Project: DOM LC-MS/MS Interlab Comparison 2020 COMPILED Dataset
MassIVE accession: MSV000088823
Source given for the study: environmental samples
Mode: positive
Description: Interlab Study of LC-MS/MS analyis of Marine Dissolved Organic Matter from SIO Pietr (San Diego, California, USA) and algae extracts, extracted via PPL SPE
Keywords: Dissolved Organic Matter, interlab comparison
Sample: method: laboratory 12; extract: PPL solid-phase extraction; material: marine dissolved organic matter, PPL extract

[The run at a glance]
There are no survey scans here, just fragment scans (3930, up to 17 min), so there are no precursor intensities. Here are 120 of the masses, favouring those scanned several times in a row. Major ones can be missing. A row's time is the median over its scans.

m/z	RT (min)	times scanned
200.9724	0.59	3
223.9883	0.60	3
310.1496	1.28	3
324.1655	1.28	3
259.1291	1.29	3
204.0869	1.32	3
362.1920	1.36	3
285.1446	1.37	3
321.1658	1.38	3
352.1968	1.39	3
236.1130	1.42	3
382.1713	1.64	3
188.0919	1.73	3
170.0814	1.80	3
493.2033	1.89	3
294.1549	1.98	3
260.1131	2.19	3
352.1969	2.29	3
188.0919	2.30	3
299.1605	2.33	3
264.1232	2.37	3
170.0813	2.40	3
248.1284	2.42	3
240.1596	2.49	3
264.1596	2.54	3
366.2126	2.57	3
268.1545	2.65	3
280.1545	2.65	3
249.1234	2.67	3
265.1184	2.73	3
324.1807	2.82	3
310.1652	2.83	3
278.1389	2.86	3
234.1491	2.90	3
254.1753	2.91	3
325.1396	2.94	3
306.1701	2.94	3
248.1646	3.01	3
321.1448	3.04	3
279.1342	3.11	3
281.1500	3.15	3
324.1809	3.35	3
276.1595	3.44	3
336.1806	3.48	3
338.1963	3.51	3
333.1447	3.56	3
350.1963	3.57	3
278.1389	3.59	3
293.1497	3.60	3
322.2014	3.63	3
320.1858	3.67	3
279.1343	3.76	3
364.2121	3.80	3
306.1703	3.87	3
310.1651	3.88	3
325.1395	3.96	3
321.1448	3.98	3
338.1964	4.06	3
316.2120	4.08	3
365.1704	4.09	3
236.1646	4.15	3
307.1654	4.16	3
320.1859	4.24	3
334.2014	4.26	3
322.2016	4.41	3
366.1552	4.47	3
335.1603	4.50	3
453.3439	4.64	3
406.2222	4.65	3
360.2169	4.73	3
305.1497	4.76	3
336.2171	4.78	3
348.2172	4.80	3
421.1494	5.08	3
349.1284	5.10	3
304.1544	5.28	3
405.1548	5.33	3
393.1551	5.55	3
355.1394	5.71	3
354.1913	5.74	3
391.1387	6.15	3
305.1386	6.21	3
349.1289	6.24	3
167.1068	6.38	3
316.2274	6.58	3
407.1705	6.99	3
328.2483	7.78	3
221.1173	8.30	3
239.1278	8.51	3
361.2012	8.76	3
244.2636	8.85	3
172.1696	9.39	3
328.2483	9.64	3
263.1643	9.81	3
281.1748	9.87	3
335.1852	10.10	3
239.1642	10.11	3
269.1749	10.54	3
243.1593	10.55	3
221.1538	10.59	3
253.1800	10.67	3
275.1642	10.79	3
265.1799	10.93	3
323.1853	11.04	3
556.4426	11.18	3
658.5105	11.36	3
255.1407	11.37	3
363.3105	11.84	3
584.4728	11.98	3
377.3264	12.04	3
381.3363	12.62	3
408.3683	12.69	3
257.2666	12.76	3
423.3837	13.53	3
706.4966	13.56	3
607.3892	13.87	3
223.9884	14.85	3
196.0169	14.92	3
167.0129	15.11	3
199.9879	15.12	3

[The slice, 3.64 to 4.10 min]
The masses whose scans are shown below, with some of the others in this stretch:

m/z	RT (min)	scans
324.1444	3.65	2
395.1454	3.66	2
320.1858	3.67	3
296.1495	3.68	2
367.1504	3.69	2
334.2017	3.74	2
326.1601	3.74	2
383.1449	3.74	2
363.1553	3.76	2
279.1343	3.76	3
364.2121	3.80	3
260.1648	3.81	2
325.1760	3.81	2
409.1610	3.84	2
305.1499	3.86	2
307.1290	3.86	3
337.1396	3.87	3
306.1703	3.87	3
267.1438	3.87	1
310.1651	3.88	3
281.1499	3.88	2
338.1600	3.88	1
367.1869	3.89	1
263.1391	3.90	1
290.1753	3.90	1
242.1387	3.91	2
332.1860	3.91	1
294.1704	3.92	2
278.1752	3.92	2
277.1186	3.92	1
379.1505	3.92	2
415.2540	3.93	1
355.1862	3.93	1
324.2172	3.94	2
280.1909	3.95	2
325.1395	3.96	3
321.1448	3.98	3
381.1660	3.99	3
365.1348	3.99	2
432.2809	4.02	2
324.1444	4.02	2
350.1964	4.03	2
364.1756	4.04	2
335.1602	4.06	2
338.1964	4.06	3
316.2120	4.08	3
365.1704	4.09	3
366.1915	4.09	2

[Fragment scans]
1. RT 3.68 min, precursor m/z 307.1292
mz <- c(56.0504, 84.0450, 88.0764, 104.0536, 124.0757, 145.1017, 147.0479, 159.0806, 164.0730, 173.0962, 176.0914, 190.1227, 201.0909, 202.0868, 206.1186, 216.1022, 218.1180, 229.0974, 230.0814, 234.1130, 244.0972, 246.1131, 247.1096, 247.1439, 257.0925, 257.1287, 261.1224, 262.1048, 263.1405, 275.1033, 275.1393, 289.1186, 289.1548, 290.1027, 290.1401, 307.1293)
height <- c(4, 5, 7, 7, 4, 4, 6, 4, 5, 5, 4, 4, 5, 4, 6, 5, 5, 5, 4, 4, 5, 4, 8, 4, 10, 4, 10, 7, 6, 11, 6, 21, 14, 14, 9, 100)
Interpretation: The ion is C15H19N2O5+. Estimated probability 0.98.
Annotated peaks: m/z 307.1293 precursor; m/z 290.1027 C15H16NO5+; m/z 289.1186 C15H17N2O4+; m/z 275.1033 C14H15N2O4+; m/z 263.1405 C14H19N2O3+; m/z 257.0925 C14H13N2O3+; m/z 246.1131 C14H16NO3+; m/z 244.0972 C14H14NO3+; m/z 234.1130 C13H16NO3+; m/z 230.0814 C13H12NO3+; m/z 229.0974 C13H13N2O2+; m/z 218.1180 C13H16NO2+; m/z 216.1022 C13H14NO2+; m/z 206.1186 C12H16NO2+; m/z 202.0868 C12H12NO2+; m/z 201.0909 C13H13O2+; m/z 190.1227 C12H16NO+; m/z 176.0914 C7H14NO4+; m/z 173.0962 C12H13O+; m/z 159.0806 C11H11O+; m/z 145.1017 C11H13+; m/z 124.0757 C7H10NO+; m/z 88.0764 C4H10NO+; m/z 84.0450 C4H6NO+; m/z 56.0504 C3H6N+

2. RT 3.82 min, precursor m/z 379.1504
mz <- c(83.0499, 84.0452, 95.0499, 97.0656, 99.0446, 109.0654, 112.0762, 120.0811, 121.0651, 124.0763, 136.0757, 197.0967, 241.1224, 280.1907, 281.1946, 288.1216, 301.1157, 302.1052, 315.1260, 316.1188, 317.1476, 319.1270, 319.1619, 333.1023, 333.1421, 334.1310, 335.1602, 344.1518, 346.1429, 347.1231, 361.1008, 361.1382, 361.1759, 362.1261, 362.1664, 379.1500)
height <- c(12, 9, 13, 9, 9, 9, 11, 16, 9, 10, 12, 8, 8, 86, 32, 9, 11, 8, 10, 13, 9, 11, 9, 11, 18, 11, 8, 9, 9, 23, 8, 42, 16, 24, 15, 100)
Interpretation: Best ion formula, uncertain: C18H23N2O7+. The call may need more than this one scan.

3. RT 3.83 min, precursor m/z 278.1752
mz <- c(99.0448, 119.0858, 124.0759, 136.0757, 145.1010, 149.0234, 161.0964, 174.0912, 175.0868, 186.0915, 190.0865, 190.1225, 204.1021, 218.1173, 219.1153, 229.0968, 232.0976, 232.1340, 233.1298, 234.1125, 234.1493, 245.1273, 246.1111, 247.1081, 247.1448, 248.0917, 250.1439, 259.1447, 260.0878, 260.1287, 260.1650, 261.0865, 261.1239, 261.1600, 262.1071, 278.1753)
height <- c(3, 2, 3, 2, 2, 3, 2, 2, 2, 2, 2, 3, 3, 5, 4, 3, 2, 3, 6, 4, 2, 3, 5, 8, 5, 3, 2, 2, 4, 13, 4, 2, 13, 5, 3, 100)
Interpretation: Best ion formula, uncertain: C16H24NO3+.

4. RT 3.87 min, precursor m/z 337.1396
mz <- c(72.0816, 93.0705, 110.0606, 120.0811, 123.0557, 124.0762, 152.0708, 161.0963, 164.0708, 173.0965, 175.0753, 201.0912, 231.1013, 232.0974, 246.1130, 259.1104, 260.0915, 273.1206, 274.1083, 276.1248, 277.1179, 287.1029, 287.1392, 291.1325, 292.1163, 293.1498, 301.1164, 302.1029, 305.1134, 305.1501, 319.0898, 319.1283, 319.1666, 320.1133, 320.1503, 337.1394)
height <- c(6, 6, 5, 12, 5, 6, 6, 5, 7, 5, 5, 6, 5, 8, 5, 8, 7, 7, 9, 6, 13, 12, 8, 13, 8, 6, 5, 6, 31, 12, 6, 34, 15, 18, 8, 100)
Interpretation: The ion is C16H21N2O6+. Estimated probability 0.95.
Annotated peaks: m/z 337.1394 precursor; m/z 320.1133 C16H18NO6+; m/z 305.1134 C15H17N2O5+; m/z 302.1029 C16H16NO5+; m/z 293.1498 C15H21N2O4+; m/z 287.1029 C15H15N2O4+; m/z 276.1248 C15H18NO4+; m/z 274.1083 C15H16NO4+; m/z 273.1206 C12H19NO6+•; m/z 246.1130 C14H16NO3+; m/z 232.0974 C13H14NO3+; m/z 201.0912 C13H13O2+; m/z 175.0753 C11H11O2+; m/z 173.0965 C12H13O+; m/z 164.0708 C9H10NO2+; m/z 161.0963 C11H13O+; m/z 152.0708 C8H10NO2+; m/z 124.0762 C7H10NO+; m/z 123.0557 C6H7N2O+; m/z 120.0811 C8H10N+; m/z 110.0606 C6H8NO+; m/z 93.0705 C7H9+; m/z 72.0816 C4H10N+

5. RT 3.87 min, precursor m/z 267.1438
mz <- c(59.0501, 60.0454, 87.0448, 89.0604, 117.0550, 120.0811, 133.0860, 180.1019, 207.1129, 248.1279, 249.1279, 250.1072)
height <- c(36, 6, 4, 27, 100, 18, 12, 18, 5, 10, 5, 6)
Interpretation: By mass alone: 120.0811 C8H10N+, 117.0550 C5H9O3+, 89.0604 C4H9O2+. Commonly read as 120.0811 (phenylalanine immonium), 89.0604 (polyethylene glycol unit), though other structures fit.

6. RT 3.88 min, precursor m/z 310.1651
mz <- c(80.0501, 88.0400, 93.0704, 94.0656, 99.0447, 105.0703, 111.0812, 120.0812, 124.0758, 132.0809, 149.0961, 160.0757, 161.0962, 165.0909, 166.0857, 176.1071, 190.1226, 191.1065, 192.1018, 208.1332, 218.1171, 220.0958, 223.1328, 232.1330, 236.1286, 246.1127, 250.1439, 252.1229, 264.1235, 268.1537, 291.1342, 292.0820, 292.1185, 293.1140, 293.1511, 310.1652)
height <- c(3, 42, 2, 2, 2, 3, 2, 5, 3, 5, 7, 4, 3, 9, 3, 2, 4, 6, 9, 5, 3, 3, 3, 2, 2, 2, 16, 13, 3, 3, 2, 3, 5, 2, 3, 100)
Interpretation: The ion is C16H24NO5+. Estimated probability 1.00.
Annotated peaks: m/z 310.1652 precursor; m/z 264.1235 C14H18NO4+; m/z 252.1229 C13H18NO4+; m/z 250.1439 C14H20NO3+; m/z 246.1127 C14H16NO3+; m/z 236.1286 C13H18NO3+; m/z 232.1330 C14H18NO2+; m/z 223.1328 C13H19O3+; m/z 208.1332 C12H18NO2+; m/z 192.1018 C11H14NO2+; m/z 191.1065 C12H15O2+; m/z 190.1226 C12H16NO+; m/z 176.1071 C11H14NO+; m/z 165.0909 C10H13O2+; m/z 161.0962 C11H13O+; m/z 160.0757 C10H10NO+; m/z 149.0961 C10H13O+; m/z 132.0809 C9H10N+; m/z 124.0758 C7H10NO+; m/z 120.0812 C8H10N+; m/z 111.0812 C7H11O+; m/z 105.0703 C8H9+; m/z 99.0447 C5H7O2+; m/z 94.0656 C6H8N+; m/z 93.0704 C7H9+; m/z 88.0400 C3H6NO2+; m/z 80.0501 C5H6N+

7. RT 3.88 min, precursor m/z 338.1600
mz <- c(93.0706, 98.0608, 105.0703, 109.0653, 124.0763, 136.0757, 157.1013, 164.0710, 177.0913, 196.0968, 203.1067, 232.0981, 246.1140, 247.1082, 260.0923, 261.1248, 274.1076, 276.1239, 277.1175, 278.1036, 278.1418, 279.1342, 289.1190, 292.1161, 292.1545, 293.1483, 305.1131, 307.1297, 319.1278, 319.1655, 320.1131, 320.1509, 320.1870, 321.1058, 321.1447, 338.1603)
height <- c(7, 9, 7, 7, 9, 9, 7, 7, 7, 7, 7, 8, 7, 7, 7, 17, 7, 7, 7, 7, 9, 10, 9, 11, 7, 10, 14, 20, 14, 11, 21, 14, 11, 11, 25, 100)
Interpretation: Best ion formula, uncertain: C17H24NO6+. A better scan would help confirm this.

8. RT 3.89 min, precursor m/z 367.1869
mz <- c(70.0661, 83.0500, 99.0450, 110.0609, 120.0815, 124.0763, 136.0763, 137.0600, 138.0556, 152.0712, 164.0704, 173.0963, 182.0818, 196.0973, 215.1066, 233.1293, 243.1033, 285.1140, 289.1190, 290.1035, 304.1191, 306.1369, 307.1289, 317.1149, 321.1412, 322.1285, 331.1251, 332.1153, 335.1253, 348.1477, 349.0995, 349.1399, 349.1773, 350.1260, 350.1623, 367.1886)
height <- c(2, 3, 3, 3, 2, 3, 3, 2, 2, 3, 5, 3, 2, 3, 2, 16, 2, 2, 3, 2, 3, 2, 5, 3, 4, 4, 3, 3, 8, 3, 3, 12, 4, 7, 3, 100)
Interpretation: Precursor loses NH3 to 350.1623, H2O to 349.1773. By mass alone: 152.0712 C8H10NO2+, 138.0556 C7H8NO2+, 136.0763 C8H10NO+, 124.0763 C7H10NO+, 120.0815 C8H10N+, 110.0609 C6H8NO+, 83.0500 C5H7O+. Commonly read as 136.0763 (tyrosine immonium), though other structures fit.

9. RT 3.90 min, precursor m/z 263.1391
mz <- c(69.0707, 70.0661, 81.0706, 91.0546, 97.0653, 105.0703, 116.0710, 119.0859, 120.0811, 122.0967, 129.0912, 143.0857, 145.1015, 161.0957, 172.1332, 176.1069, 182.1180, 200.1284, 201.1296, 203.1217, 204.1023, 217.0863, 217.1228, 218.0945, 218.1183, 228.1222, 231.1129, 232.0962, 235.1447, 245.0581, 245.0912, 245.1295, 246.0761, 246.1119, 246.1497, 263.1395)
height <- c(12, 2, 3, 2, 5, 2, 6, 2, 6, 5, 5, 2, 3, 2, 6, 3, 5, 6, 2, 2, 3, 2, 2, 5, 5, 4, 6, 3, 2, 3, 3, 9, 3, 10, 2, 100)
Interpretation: Best ion formula, uncertain: C14H19N2O3+. Estimated probability 0.84.
Annotated peaks: m/z 263.1395 precursor; m/z 245.1295 C14H17N2O2+; m/z 235.1447 C13H19N2O2+; m/z 231.1129 C13H15N2O2+; m/z 218.1183 C13H16NO2+; m/z 218.0945 C13H14O3+•; m/z 217.0863 C13H13O3+; m/z 204.1023 C12H14NO2+; m/z 182.1180 C10H16NO2+; m/z 176.1069 C11H14NO+; m/z 161.0957 C11H13O+; m/z 145.1015 C11H13+; m/z 143.0857 C11H11+; m/z 129.0912 C7H13O2+; m/z 122.0967 C8H12N+; m/z 120.0811 C8H10N+; m/z 119.0859 C9H11+; m/z 116.0710 C5H10NO2+; m/z 105.0703 C8H9+; m/z 97.0653 C6H9O+; m/z 91.0546 C7H7+; m/z 81.0706 C6H9+; m/z 70.0661 C4H8N+; m/z 69.0707 C5H9+

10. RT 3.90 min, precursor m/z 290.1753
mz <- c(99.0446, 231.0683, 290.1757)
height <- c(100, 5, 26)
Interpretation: The ion is C17H24NO3+. Estimated probability 0.95.
Annotated peaks: m/z 290.1757 precursor; m/z 99.0446 C5H7O2+

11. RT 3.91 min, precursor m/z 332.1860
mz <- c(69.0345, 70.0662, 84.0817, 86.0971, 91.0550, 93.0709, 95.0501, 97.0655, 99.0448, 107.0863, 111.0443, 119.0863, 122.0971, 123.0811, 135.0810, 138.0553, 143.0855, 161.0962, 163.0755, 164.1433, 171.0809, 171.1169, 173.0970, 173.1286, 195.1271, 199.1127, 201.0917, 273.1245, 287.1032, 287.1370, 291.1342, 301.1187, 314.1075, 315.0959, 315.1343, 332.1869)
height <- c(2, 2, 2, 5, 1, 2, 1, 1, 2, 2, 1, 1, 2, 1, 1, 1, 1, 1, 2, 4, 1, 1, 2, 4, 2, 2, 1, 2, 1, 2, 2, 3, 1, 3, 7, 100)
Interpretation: Best ion formula, uncertain: C19H26NO4+. Estimated probability 0.72.
Annotated peaks: m/z 332.1869 precursor; m/z 201.0917 C13H13O2+; m/z 199.1127 C14H15O+; m/z 173.0970 C12H13O+; m/z 171.1169 C13H15+; m/z 171.0809 C12H11O+; m/z 164.1433 C11H18N+; m/z 163.0755 C10H11O2+; m/z 161.0962 C11H13O+; m/z 143.0855 C11H11+; m/z 138.0553 C7H8NO2+; m/z 135.0810 C9H11O+; m/z 122.0971 C8H12N+; m/z 119.0863 C9H11+; m/z 111.0443 C6H7O2+; m/z 107.0863 C8H11+; m/z 99.0448 C5H7O2+; m/z 97.0655 C6H9O+; m/z 95.0501 C6H7O+; m/z 93.0709 C7H9+; m/z 91.0550 C7H7+; m/z 86.0971 C5H12N+; m/z 84.0817 C5H10N+; m/z 70.0662 C4H8N+; m/z 69.0345 C4H5O+

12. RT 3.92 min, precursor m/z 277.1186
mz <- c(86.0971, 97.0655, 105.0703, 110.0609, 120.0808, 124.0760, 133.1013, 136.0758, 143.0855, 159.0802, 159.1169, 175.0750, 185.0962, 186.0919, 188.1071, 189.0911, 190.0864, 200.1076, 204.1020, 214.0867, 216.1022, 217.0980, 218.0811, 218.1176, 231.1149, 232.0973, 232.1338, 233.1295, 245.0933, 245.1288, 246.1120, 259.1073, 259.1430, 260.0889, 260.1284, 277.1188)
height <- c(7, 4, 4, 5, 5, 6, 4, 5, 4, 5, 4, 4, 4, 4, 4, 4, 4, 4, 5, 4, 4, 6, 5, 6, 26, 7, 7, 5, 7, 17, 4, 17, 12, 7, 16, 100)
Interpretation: Likely formula C14H16N2O4 ([M+H]+, ion C14H17N2O4+). Estimated probability 0.81.
Annotated peaks: m/z 277.1188 precursor; m/z 245.0933 C13H13N2O3+; m/z 233.1295 C13H17N2O2+; m/z 232.0973 C13H14NO3+; m/z 218.1176 C13H16NO2+; m/z 218.0811 C12H12NO3+; m/z 217.0980 C12H13N2O2+; m/z 216.1022 C13H14NO2+; m/z 214.0867 C13H12NO2+; m/z 204.1020 C12H14NO2+; m/z 200.1076 C13H14NO+; m/z 190.0864 C11H12NO2+; m/z 189.0911 C12H13O2+; m/z 188.1071 C12H14NO+; m/z 186.0919 C12H12NO+; m/z 185.0962 C13H13O+; m/z 175.0750 C11H11O2+; m/z 159.1169 C12H15+; m/z 159.0802 C11H11O+; m/z 143.0855 C11H11+; m/z 136.0758 C8H10NO+; m/z 124.0760 C7H10NO+; m/z 120.0808 C8H10N+; m/z 110.0609 C6H8NO+; m/z 105.0703 C8H9+; m/z 97.0655 C6H9O+; m/z 86.0971 C5H12N+

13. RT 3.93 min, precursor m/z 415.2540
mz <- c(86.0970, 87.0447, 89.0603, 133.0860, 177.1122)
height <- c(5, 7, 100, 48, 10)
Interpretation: Likely Nonaethylene glycol, OCCOCCOCCOCCOCCOCCOCCOCCOCCO (C18H38O10, [M+H]+). Estimated probability 0.89.
Candidates for C18H38O10 [M+H]+, with the chance of each: 0.89 Nonaethylene glycol, OCCOCCOCCOCCOCCOCCOCCOCCOCCO; 0.11 not listed
Annotated peaks: m/z 177.1122 C8H17O4+ (*CCOCCOCCOCCO); m/z 89.0603 C4H9O2+ (*CCOCCO); m/z 87.0447 C4H7O2+

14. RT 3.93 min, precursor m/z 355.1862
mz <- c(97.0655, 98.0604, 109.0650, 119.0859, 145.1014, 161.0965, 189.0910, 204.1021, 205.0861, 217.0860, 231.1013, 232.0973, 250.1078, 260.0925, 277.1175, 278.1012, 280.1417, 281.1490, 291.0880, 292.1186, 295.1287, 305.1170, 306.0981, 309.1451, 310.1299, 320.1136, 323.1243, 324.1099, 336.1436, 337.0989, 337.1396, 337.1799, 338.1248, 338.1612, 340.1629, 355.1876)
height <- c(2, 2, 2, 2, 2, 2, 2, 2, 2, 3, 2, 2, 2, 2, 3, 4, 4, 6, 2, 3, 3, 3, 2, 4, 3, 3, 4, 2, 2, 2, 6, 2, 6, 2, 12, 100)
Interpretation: Precursor loses NH3 to 338.1612, C2H7N to 310.1299, C2H6O to 309.1451. By mass alone: 145.1014 C11H13+, 119.0859 C9H11+, 109.0650 C7H9O+, 98.0604 C5H8NO+, 97.0655 C6H9O+.

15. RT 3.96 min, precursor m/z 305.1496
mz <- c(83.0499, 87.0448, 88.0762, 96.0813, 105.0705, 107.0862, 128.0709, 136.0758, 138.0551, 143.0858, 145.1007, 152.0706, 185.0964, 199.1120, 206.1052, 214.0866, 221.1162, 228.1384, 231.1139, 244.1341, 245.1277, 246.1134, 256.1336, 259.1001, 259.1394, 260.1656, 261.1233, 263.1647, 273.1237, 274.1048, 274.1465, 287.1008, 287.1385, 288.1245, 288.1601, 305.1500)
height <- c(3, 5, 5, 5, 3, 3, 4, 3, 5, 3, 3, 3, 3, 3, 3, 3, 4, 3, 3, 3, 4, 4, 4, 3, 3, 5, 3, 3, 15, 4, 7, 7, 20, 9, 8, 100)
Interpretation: Likely formula C16H20N2O4 ([M+H]+, ion C16H21N2O4+). Estimated probability 0.72.
Candidates, with the chance of each: 0.27 Tomaymycin, CC=C1CC2C(OC)Nc3cc(O)c(OC)cc3C(=O)N2C1 as [M+H]+; 0.05 Lycorine, OC1C=C2CCN3Cc4cc5c(cc4C(C1O)C23)OCO5 as [M+NH4]+; 0.68 not listed
Annotated peaks: m/z 305.1500 precursor; m/z 288.1245 C16H18NO4+; m/z 273.1237 C15H17N2O3+; m/z 261.1233 C14H17N2O3+; m/z 246.1134 C14H16NO3+; m/z 244.1341 C15H18NO2+; m/z 231.1139 C13H15N2O2+; m/z 228.1384 C15H18NO+; m/z 214.0866 C13H12NO2+; m/z 206.1052 C11H14N2O2+•; m/z 199.1120 C14H15O+; m/z 185.0964 C13H13O+; m/z 152.0706 C8H10NO2+; m/z 145.1007 C11H13+; m/z 143.0858 C11H11+; m/z 138.0551 C7H8NO2+; m/z 136.0758 C8H10NO+; m/z 128.0709 C6H10NO2+; m/z 107.0862 C8H11+; m/z 105.0705 C8H9+; m/z 96.0813 C6H10N+; m/z 88.0762 C4H10NO+; m/z 87.0448 C4H7O2+; m/z 83.0499 C5H7O+

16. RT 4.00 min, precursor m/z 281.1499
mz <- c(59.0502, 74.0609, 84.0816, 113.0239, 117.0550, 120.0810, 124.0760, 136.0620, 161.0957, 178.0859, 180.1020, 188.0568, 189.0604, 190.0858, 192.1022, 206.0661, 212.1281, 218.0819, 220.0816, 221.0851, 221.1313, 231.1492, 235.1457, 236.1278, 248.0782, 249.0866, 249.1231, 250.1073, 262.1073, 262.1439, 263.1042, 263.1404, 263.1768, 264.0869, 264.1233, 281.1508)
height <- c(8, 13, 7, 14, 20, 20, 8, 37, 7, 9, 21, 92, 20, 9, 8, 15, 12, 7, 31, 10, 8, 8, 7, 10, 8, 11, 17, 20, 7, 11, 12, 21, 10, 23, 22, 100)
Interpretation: Likely formula C14H20N2O4 ([M+H]+, ion C14H21N2O4+).

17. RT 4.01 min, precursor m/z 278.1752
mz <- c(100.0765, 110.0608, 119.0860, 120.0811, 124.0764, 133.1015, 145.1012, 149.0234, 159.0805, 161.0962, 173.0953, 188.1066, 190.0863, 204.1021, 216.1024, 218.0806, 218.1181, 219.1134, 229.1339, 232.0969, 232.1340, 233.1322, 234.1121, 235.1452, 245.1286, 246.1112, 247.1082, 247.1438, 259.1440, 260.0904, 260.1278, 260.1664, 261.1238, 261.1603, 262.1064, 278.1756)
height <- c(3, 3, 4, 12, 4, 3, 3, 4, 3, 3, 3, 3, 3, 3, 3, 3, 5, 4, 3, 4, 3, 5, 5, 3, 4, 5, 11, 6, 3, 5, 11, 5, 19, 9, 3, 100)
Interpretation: Best ion formula, uncertain: C16H24NO3+.

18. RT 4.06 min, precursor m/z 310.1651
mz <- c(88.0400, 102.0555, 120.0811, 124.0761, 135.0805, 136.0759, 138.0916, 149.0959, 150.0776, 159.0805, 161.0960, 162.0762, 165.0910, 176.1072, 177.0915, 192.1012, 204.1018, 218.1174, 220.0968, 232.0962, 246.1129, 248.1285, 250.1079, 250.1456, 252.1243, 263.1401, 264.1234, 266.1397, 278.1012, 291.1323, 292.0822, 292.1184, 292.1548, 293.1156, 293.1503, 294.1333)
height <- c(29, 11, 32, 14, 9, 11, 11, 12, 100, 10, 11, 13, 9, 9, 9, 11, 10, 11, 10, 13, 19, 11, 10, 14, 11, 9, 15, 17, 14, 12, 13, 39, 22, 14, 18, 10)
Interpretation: Precursor loses H2O to 292.1548, C2H6O to 264.1234, C2H4O2 to 250.1456. By mass alone: 150.0776 C6H8N5+, 138.0916 C8H12NO+, 136.0759 C8H10NO+, 135.0805 C9H11O+, 124.0761 C7H10NO+, 120.0811 C8H10N+, 102.0555 C4H8NO2+, 88.0400 C3H6NO2+. Commonly read as 120.0811 (phenylalanine immonium), though other structures fit.

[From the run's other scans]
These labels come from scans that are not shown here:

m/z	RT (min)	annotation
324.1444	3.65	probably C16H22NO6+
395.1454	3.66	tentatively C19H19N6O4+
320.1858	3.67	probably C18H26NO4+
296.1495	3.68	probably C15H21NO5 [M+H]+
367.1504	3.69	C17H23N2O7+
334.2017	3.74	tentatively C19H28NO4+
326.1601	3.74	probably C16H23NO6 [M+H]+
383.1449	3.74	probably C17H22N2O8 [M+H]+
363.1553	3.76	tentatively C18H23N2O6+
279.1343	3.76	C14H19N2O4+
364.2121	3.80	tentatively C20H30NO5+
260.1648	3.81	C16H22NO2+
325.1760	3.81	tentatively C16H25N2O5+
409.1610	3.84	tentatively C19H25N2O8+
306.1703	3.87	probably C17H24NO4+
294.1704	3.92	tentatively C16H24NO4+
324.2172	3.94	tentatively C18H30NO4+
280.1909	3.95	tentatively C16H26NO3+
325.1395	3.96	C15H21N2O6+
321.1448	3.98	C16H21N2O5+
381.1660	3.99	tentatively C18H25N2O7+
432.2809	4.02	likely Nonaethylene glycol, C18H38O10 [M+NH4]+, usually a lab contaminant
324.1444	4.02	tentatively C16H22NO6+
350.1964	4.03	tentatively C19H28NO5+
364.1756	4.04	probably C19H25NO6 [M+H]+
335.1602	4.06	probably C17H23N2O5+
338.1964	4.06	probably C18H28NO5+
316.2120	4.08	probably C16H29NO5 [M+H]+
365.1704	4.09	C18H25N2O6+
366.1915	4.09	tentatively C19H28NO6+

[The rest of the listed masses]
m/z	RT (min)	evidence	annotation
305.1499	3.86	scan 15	probably C16H20N2O4 [M+H]+
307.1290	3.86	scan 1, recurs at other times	C15H19N2O5+ (perhaps background, or a peak's tail)
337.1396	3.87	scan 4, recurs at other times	C16H21N2O6+ (perhaps background, or a peak's tail)
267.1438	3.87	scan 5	no label
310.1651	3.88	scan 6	C16H24NO5+
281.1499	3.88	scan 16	probably C14H20N2O4 [M+H]+
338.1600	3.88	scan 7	tentatively C17H24NO6+
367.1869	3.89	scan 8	no label
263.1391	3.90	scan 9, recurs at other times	tentatively C14H19N2O3+ (perhaps background, or a peak's tail)
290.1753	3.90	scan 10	C17H24NO3+
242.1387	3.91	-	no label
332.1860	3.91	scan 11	tentatively C19H26NO4+
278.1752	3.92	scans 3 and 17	tentatively C16H24NO3+
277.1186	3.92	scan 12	probably C14H16N2O4 [M+H]+
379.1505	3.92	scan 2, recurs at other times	tentatively C18H23N2O7+ (perhaps background, or a peak's tail)
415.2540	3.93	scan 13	likely Nonaethylene glycol, C18H38O10 [M+H]+, usually a lab contaminant
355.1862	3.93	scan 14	no label
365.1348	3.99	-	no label